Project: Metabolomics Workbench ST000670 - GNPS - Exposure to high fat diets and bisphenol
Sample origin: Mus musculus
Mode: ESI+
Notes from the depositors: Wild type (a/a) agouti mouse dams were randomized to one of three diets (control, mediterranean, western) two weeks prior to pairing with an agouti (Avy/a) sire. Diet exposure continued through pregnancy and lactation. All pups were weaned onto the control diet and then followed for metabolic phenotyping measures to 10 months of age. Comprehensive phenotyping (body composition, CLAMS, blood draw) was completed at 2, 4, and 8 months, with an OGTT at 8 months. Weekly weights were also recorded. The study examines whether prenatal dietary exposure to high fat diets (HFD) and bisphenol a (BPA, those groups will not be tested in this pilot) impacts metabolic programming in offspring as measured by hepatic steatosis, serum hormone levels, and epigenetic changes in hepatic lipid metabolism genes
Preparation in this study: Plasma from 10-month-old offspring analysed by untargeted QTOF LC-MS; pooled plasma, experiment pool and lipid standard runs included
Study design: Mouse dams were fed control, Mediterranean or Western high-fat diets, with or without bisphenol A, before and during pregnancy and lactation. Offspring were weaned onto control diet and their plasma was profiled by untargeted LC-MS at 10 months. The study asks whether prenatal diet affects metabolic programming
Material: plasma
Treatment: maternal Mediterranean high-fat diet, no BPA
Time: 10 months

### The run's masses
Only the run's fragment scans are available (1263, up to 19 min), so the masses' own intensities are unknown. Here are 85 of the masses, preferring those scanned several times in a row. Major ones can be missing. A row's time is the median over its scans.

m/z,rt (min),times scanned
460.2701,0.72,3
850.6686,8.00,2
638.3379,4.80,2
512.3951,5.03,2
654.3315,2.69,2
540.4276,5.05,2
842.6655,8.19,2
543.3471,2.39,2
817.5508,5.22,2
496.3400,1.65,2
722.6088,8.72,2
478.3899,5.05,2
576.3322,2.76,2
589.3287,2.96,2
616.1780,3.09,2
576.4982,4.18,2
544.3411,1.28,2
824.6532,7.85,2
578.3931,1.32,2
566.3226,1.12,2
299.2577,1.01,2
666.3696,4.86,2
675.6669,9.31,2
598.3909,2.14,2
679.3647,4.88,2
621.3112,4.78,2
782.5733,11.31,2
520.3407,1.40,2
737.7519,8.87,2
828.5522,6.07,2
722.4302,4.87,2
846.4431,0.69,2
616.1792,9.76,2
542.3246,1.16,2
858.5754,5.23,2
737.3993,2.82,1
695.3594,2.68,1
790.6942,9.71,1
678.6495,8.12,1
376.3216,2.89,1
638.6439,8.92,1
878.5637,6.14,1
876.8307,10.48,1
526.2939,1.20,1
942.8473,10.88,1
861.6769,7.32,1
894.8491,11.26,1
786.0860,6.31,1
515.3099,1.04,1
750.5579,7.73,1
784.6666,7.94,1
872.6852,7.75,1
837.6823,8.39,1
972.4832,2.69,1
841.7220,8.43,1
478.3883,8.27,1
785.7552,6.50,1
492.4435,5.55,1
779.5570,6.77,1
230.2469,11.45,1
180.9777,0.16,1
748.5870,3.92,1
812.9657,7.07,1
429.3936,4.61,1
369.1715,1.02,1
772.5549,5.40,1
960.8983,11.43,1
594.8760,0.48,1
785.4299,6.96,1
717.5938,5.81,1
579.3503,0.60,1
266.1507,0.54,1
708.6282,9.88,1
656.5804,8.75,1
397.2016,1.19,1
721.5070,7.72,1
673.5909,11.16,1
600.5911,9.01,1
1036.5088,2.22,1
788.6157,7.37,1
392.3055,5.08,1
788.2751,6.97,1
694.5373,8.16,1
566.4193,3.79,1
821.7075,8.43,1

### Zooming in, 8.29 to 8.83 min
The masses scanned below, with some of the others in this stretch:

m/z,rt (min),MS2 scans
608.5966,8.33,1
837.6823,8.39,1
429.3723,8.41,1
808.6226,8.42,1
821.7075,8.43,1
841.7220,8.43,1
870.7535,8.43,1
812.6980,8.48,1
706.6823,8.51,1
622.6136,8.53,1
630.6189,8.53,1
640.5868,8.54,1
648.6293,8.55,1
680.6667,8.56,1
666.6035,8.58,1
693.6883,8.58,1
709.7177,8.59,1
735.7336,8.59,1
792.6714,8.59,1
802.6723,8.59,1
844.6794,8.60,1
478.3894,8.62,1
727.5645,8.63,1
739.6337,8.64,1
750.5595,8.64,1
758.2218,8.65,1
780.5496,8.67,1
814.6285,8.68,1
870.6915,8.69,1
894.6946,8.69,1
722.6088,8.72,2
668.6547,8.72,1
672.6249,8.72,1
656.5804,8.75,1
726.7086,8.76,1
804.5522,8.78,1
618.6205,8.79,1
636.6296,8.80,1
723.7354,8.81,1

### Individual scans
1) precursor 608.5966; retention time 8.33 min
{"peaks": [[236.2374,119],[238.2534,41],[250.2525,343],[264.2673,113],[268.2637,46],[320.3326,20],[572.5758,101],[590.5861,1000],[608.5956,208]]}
Ion formula C39H78NO3+; adduct and structure open. Confidence 1.00. Class: Sphingolipids.
Peak assignments: 236.2374 C16H30N+; 238.2534 C16H32N+; 250.2525 C17H32N+; 264.2673 C18H34N+; 268.2637 C17H34NO+; 572.5758 C39H74NO+; 590.5861 C39H76NO2+; 608.5956 C39H78NO3+ (precursor)

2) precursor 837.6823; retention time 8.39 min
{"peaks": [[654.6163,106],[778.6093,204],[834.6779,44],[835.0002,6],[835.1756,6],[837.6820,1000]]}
Lipid SM 42:1;O2 (C47H95N2O6P, [M+Na]+); chains and positions are not fixed. Confidence 0.93.
Peak assignments: 778.6093 C44H86NNaO6P+; 837.6820 C47H95N2NaO6P+ (precursor)

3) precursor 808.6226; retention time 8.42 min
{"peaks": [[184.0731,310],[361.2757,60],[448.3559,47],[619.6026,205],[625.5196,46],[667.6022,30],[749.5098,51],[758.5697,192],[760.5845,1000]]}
Best ion formula, uncertain: C47H87NO7P+.

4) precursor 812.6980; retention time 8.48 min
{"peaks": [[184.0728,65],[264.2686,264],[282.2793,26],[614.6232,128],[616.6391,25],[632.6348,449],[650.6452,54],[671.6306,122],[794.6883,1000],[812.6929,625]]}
Ion C48H94NO8+, likely [M+H]+ of C48H93NO8; structure open. Confidence 1.00.
Peak assignments: 264.2686 C18H34N+; 614.6232 C42H80NO+; 632.6348 C42H82NO2+; 650.6452 C42H84NO3+; 671.6306 C45H83O3+; 794.6883 C48H92NO7+; 812.6929 C48H94NO8+ (precursor)

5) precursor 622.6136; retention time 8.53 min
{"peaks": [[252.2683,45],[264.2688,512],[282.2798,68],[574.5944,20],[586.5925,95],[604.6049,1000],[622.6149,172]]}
[M+H]+ of Cer 18:1;O2/22:0, C40H79NO3 (rule-based lipid annotation).
Peak assignments: 252.2683 C17H34N+; 264.2688 C18H34N+; 282.2798 C18H36NO+; 586.5925 C40H76NO+; 604.6049 C40H78NO2+; 622.6149 C40H80NO3+ (precursor)

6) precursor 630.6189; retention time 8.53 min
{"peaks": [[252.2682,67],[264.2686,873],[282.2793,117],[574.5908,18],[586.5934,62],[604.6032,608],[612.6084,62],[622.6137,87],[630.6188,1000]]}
Ion formula C42H80NO2+; adduct and structure open. Confidence 1.00. Class: Sphingolipids.
Peak assignments: 252.2682 C17H34N+; 264.2686 C18H34N+; 282.2793 C18H36NO+; 586.5934 C40H76NO+; 604.6032 C40H78NO2+; 612.6084 C42H78NO+; 630.6188 C42H80NO2+ (precursor)

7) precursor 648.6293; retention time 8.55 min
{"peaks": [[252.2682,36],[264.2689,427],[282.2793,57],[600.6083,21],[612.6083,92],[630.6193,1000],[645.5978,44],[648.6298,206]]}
ceramide; Cer 18:1;O2/24:1; C42H81NO3; [M+H]+. Double-bond positions are not determined.
Peak assignments: 264.2689 C18H34N+; 282.2793 C18H36NO+; 612.6083 C42H78NO+; 630.6193 C42H80NO2+; 648.6298 C42H82NO3+ (precursor)

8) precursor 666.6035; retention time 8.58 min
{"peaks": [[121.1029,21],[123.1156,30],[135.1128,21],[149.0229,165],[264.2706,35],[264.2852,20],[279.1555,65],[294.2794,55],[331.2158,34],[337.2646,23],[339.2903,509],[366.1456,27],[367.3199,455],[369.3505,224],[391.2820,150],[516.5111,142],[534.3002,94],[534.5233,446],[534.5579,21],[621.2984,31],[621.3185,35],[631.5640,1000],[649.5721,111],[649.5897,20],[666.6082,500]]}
Ion formula C41H80NO5+; adduct and structure open. Confidence 1.00. Class: Glycerolipids.
Peak assignments: 149.0229 C8H5O3+; 294.2794 C19H36NO+; 339.2903 C21H39O3+; 367.3199 C23H43O3+; 516.5111 C35H66NO+; 534.5233 C35H68NO2+; 631.5640 C41H75O4+; 649.5721 C41H77O5+; 666.6082 C41H80NO5+ (precursor)

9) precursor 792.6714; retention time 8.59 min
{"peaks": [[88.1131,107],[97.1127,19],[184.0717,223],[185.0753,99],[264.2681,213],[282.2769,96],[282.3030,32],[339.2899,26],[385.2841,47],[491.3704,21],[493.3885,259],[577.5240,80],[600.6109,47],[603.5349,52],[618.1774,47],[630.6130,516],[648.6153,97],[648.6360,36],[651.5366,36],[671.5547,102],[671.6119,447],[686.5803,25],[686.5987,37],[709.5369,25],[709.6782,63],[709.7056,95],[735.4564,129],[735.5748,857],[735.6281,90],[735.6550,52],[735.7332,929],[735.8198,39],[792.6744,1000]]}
Best ion formula, uncertain: C48H90NO7+.

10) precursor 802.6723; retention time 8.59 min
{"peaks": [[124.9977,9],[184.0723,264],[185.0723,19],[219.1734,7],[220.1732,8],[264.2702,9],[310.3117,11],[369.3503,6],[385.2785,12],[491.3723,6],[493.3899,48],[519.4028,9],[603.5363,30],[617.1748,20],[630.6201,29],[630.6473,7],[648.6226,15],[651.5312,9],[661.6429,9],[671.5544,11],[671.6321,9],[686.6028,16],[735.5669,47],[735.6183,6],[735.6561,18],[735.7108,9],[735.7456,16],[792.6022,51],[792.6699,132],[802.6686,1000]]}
ether phosphatidylcholine; PC O-38:1; C46H92NO7P; [M+H]+. Only the total of carbons and double bonds is known.
Peak assignments: 184.0723 C5H15NO4P+; 310.3117 C20H40NO+; 630.6201 C42H80NO2+; 802.6686 C46H93NO7P+ (precursor)

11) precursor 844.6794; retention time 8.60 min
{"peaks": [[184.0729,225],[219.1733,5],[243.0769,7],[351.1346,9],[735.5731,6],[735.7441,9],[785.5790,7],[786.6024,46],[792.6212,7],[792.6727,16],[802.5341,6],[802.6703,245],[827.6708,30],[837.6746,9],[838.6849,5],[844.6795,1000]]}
Fragments are those of a phosphatidylcholine. Mass fits PC 40:1, C48H94NO8P, as [M+H]+.
Peak assignments: 184.0729 C5H15NO4P+; 786.6024 C44H85NO8P+; 802.6703 C46H93NO7P+; 844.6795 C48H95NO8P+ (precursor)

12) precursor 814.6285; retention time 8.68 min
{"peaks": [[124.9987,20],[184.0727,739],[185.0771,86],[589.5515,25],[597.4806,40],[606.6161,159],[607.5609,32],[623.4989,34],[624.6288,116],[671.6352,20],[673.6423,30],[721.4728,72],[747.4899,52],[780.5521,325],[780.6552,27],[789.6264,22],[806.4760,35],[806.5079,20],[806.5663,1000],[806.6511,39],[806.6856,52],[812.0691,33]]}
Best ion formula, uncertain: C46H89NO8P+.

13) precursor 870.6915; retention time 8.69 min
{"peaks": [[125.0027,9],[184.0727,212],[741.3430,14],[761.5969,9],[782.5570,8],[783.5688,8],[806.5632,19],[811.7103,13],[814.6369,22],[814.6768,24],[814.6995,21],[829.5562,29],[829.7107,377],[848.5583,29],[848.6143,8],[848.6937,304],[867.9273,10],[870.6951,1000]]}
[M+H]+ of PC 42:2, C50H96NO8P (rule-based lipid annotation).
Peak assignments: 184.0727 C5H15NO4P+; 814.6369 C46H89NO8P+; 814.6995 C48H97NO6P+; 870.6951 C50H97NO8P+ (precursor)

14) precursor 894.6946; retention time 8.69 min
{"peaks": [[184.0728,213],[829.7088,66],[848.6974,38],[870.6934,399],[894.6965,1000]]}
[M+H]+ of PC 44:4, C52H96NO8P (rule-based lipid annotation). Sum composition; the individual chains are not resolved.
Peak assignments: 184.0728 C5H15NO4P+; 894.6965 C52H97NO8P+ (precursor)

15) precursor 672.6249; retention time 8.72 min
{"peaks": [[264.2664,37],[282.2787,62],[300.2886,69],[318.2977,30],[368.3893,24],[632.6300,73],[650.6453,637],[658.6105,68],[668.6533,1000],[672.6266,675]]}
Reads as inorganic or metal-containing ion. Confidence 0.80.

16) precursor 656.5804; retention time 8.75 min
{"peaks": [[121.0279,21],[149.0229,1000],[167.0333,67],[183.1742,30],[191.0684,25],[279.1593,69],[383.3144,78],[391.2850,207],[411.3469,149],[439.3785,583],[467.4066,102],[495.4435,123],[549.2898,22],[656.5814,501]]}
Level 3: TG 36:0 | C39H74O6 | [M+NH4]+.
Peak assignments: 149.0229 C8H5O3+; 167.0333 C8H7O4+; 279.1593 C16H23O4+; 383.3144 C23H43O4+; 411.3469 C25H47O4+; 439.3785 C27H51O4+; 467.4066 C29H55O4+; 495.4435 C31H59O4+; 656.5814 C39H78NO6+ (precursor)

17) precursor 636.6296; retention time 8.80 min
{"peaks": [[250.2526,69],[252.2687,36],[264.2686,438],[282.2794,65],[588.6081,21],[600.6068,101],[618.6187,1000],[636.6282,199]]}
Fragments are those of a ceramide. Mass fits Cer 18:1;O2/23:0, C41H81NO3, as [M+H]+. Double-bond positions are not determined.
Peak assignments: 250.2526 C17H32N+; 264.2686 C18H34N+; 282.2794 C18H36NO+; 600.6068 C41H78NO+; 618.6187 C41H80NO2+; 636.6282 C41H82NO3+ (precursor)

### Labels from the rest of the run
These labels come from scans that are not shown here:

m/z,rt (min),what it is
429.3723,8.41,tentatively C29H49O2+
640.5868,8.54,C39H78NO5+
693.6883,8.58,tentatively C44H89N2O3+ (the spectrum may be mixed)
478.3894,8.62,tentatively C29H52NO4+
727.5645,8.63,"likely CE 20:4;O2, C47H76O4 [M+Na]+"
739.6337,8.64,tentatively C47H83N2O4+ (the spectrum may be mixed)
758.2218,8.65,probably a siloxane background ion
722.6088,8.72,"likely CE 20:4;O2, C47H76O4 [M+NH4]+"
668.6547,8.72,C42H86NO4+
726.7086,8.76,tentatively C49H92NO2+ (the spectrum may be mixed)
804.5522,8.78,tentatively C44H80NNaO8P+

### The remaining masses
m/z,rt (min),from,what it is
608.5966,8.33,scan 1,C39H78NO3+
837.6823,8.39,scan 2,"SM 42:1;O2, C47H95N2O6P [M+Na]+"
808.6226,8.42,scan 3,tentatively C47H87NO7P+
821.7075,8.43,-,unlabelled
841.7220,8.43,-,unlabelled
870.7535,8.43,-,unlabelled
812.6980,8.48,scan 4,probably C48H93NO8 [M+H]+
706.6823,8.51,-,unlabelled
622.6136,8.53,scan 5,"Cer 18:1;O2/22:0, C40H79NO3 [M+H]+"
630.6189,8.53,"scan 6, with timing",probably [M+H-H2O]+ of the molecule that gives 648.6293 (Cer 18:1;O2/24:1)
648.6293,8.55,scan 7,"Cer 18:1;O2/24:1, C42H81NO3 [M+H]+"
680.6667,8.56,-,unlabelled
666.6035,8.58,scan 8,C41H80NO5+
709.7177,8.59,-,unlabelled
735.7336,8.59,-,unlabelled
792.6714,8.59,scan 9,tentatively C48H90NO7+
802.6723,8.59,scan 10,"PC O-38:1, C46H92NO7P [M+H]+"
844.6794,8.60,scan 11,"PC 40:1, C48H94NO8P [M+H]+"
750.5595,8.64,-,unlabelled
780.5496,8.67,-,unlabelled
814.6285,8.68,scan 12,tentatively C46H89NO8P+
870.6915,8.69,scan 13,"PC 42:2, C50H96NO8P [M+H]+"
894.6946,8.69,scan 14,"PC 44:4, C52H96NO8P [M+H]+"
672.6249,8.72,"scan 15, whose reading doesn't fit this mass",unlabelled
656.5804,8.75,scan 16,"TG 36:0, C39H74O6 [M+NH4]+"
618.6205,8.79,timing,probably [M+H-H2O]+ of the molecule that gives 636.6296 (Cer 18:1;O2/23:0)
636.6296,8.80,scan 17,"Cer 18:1;O2/23:0, C41H81NO3 [M+H]+"
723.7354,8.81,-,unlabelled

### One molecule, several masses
- At 8.55 min, 2 masses probably come from one molecule, Cer 18:1;O2/24:1 (C42H81NO3): 648.6293 [M+H]+ and 630.6189 [M+H-H2O]+.
- At 8.80 min, 2 masses probably come from one molecule, Cer 18:1;O2/23:0 (C41H81NO3): 636.6296 [M+H]+ and 618.6205 [M+H-H2O]+.